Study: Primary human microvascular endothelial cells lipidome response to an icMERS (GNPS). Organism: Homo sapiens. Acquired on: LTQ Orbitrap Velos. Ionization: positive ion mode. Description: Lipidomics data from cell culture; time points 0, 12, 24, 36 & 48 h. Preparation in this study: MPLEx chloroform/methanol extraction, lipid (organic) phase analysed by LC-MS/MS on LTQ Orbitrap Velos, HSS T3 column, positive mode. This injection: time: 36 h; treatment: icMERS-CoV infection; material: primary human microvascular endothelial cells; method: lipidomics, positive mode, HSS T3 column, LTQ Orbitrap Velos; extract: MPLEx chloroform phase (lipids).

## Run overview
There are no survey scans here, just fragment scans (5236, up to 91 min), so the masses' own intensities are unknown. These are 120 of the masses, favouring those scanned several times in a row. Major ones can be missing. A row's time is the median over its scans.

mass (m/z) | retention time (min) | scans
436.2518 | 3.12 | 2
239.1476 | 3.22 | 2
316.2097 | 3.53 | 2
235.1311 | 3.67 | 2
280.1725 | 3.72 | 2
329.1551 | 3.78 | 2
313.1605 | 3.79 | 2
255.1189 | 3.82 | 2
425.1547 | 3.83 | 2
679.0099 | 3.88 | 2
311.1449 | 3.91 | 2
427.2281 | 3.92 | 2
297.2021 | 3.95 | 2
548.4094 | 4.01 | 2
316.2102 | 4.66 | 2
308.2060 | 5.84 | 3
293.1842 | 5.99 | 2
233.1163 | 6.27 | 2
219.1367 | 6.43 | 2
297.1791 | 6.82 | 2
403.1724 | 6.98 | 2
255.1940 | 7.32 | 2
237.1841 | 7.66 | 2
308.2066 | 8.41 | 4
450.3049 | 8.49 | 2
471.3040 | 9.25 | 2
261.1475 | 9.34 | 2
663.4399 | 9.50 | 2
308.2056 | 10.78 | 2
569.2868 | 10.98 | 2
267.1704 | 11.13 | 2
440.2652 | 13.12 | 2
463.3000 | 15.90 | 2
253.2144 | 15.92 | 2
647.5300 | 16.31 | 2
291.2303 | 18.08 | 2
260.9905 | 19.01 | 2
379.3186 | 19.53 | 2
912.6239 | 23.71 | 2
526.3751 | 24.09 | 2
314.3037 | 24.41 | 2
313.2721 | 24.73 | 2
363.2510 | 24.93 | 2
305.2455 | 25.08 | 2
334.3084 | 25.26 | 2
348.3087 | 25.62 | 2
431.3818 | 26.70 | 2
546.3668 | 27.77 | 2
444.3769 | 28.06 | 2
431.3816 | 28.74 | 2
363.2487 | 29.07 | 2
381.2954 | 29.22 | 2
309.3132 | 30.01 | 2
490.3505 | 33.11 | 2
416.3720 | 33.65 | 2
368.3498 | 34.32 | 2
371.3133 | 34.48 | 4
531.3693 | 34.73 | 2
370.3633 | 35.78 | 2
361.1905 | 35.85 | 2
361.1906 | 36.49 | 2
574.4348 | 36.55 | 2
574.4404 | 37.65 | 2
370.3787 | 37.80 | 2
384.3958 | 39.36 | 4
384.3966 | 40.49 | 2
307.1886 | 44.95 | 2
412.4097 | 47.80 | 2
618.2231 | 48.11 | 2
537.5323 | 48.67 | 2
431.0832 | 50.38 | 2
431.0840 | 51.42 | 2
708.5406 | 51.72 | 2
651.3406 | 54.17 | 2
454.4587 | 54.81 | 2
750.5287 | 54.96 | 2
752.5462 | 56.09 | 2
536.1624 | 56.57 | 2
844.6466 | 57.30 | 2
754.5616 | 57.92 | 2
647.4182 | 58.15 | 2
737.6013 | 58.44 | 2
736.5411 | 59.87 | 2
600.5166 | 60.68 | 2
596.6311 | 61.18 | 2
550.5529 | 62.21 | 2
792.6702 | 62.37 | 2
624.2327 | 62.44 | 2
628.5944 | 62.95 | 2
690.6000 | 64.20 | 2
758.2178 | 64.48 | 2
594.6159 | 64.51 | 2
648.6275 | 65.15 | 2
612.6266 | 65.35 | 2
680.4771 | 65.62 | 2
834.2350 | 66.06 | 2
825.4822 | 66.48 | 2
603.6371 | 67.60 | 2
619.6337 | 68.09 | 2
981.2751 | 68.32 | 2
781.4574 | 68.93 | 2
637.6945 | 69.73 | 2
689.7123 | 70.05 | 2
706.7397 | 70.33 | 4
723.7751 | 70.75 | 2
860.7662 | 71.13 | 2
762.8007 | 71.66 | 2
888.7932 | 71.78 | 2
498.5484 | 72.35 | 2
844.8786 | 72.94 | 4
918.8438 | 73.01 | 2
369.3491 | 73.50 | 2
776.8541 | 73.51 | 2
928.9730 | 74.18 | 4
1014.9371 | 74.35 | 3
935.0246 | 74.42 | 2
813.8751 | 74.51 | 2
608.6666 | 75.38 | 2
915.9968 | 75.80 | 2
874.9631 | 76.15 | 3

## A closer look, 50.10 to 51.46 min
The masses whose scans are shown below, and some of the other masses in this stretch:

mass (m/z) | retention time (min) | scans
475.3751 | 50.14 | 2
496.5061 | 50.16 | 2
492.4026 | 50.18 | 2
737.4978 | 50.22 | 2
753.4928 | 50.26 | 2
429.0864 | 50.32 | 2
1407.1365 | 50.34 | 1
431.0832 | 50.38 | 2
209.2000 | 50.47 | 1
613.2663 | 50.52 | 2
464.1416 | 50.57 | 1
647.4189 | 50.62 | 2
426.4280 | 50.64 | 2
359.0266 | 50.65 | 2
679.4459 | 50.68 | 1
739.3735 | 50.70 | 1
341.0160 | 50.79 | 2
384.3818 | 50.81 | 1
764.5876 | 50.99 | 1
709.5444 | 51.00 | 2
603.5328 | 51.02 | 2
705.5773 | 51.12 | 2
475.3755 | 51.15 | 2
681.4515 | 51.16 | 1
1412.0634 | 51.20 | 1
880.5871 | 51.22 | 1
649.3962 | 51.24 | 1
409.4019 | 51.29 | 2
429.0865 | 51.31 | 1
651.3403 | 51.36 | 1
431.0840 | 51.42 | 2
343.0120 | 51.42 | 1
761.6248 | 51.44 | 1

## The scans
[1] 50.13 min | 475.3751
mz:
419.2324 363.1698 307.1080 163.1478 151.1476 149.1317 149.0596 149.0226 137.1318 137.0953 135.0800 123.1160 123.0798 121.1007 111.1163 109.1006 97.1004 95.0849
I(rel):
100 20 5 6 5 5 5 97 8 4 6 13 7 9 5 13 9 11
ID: Composition C30H51O4+; not identified further. (p = 0.90). Likely class: Benzene and substituted derivatives.
Peak formulas, by exact mass: 163.1478 = C12H19+; 151.1476 = C11H19+; 149.1317 = C11H17+; 149.0596 = C9H9O2+; 149.0226 = C8H5O3+; 137.1318 = C10H17+; 137.0953 = C9H13O+; 135.0800 = C9H11O+; 123.1160 = C9H15+; 123.0798 = C8H11O+; 121.1007 = C9H13+; 111.1163 = C8H15+; 109.1006 = C8H13+; 97.1004 = C7H13+; 95.0849 = C7H11+

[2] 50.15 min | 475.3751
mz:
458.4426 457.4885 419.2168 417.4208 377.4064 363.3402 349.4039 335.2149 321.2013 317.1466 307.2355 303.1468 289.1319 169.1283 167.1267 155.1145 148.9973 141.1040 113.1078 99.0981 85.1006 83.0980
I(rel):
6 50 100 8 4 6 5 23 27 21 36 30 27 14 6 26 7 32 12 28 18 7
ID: Tentative composition C30H51O4+. A better scan would help confirm this. Some main peaks are unassigned, so the spectrum may be mixed.

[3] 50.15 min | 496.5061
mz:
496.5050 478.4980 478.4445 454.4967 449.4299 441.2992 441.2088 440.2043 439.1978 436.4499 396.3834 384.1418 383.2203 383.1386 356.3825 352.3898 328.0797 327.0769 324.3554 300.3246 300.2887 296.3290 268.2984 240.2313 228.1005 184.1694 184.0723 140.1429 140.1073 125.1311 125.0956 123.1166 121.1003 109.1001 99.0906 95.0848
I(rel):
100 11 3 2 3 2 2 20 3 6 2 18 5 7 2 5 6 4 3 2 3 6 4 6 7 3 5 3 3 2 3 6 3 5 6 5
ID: Tentative composition C32H66NO2+. A better scan would help confirm this.

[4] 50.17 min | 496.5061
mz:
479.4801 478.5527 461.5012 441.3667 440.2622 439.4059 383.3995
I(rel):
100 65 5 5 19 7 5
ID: Tentative composition C32H66NO2+. (p = 0.83).
Peak formulas, by exact mass: 479.4801 = C32H63O2+

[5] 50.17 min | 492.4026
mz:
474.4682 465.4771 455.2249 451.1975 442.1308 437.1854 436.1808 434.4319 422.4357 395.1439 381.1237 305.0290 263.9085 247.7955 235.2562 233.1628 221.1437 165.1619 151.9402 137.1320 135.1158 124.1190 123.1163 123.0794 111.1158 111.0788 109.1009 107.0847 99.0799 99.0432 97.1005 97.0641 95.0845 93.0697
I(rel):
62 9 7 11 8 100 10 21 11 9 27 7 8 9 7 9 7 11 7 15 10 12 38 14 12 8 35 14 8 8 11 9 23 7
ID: Tentative composition C30H54NO4+.

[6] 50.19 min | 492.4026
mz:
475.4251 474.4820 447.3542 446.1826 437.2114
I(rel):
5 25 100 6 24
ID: Tentative composition C30H54NO4+. A better scan would help confirm this. Some main peaks are unassigned, so the spectrum may be mixed.

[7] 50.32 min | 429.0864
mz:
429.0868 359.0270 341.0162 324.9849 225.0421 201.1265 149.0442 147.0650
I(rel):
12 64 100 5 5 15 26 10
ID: Likely siloxane background ion. (p = 0.95)

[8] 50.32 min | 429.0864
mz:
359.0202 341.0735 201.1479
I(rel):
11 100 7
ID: Likely siloxane background ion. A better scan would help confirm this. (p = 0.93)

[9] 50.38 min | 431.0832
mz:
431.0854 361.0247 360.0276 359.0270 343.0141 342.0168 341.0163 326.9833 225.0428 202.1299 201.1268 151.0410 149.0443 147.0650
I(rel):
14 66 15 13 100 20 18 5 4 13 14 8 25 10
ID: Likely metal adduct ion. (p = 0.54)

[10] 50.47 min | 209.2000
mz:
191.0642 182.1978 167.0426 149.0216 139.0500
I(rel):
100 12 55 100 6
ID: Composition C13H25N2+; not identified further. A better scan would help confirm this. Some main peaks are unassigned, so the spectrum may be mixed.

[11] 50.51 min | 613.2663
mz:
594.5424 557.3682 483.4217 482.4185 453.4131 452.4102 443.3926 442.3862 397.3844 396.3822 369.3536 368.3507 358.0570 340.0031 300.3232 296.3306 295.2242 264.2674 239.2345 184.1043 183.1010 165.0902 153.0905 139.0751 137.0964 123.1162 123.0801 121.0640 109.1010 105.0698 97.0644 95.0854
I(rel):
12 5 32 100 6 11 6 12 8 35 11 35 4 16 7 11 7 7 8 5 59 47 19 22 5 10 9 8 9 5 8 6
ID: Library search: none. No formula scored well. Small ions: 123.1162 C9H15+, 123.0801 C8H11O+, 109.1010 C8H13+, 95.0854 C7H11+.

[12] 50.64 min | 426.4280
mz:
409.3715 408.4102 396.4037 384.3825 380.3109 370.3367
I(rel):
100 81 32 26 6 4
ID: Tentative composition C27H56NO2+. A better scan would help confirm this. Some main peaks are unassigned, so the spectrum may be mixed.

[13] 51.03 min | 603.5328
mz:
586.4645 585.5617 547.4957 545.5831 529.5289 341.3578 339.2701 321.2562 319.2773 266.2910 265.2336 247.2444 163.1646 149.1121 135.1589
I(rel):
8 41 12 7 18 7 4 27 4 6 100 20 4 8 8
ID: Tentative composition C39H71O4+. A better scan would help confirm this.

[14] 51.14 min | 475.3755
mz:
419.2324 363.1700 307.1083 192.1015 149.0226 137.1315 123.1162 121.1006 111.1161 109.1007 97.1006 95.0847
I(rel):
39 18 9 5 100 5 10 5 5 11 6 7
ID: C30H51O4+; most likely C30H50O4 as [M+H]+. No structure assigned. (p = 0.90). Likely class: Benzene and substituted derivatives.
Peak formulas, by exact mass: 149.0226 = C8H5O3+; 137.1315 = C10H17+; 123.1162 = C9H15+; 121.1006 = C9H13+; 111.1161 = C8H15+; 109.1007 = C8H13+; 97.1006 = C7H13+; 95.0847 = C7H11+
Structure candidates for C30H50O4 [M+H]+, most likely first: Diundecyl phthalate, CCCCCCCCCCCOC(=O)c1ccccc1C(=O)OCCCCCCCCCCC 0.08; 2-docosoxycarbonylbenzoic acid, CCCCCCCCCCCCCCCCCCCCCCOC(=O)c1ccccc1C(=O)O 0.06; none of these 0.86

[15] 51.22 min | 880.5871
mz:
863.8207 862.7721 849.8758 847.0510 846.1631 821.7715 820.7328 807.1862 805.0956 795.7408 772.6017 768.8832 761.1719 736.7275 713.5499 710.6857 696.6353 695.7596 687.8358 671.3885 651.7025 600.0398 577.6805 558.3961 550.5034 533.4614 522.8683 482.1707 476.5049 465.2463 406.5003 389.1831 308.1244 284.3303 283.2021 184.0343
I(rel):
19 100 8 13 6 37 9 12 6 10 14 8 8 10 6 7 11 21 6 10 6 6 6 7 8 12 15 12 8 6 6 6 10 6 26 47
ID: Tentative composition C45H87NO13P+. A better scan would help confirm this. Some main peaks are unassigned, so the spectrum may be mixed.

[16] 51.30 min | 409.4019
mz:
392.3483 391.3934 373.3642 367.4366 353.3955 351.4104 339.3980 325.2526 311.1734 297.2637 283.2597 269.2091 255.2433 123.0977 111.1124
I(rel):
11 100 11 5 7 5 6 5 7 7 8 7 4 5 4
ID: C27H53O2+; most likely C27H52O2 as [M+H]+. No structure assigned. (p = 0.81).
Peak formulas, by exact mass: 391.3934 = C27H51O+; 339.3980 = C24H51+

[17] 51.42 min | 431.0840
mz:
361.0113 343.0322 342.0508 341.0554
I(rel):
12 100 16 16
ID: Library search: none. Candidate ion formulas, none certain: C15H19N4O9S+ 0.16.

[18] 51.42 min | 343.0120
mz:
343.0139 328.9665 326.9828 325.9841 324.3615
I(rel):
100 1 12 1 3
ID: Likely inorganic or metal-containing ion. (p = 0.80)

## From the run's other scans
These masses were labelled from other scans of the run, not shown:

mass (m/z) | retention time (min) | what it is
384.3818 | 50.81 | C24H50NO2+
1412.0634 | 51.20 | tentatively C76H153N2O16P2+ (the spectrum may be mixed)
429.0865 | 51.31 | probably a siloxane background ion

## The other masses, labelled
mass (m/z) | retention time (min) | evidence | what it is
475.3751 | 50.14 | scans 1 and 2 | C30H51O4+
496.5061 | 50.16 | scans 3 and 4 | tentatively C32H66NO2+
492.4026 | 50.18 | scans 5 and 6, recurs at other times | tentatively C30H54NO4+ (perhaps background, or a peak's tail)
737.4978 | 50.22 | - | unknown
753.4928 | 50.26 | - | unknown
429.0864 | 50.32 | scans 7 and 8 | probably a siloxane background ion
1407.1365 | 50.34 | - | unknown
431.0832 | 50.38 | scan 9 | probably a metal adduct ion
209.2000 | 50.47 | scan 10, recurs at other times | probably C13H25N2+ (the spectrum may be mixed) (perhaps background, or a peak's tail)
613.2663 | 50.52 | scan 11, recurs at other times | unknown (perhaps background, or a peak's tail)
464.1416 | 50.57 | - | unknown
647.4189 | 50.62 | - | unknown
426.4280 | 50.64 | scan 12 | tentatively C27H56NO2+ (the spectrum may be mixed)
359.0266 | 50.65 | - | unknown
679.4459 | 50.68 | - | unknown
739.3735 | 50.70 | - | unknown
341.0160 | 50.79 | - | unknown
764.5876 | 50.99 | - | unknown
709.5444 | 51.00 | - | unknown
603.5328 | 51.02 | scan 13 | tentatively C39H71O4+
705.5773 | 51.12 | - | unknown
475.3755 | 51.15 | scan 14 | probably C30H50O4 [M+H]+
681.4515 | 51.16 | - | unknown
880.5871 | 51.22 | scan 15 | tentatively C45H87NO13P+ (the spectrum may be mixed)
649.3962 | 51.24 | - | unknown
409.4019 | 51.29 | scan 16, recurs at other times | probably C27H52O2 [M+H]+ (perhaps background, or a peak's tail)
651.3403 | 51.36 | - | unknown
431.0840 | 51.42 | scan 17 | unknown
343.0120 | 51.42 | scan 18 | probably an inorganic or metal-containing ion
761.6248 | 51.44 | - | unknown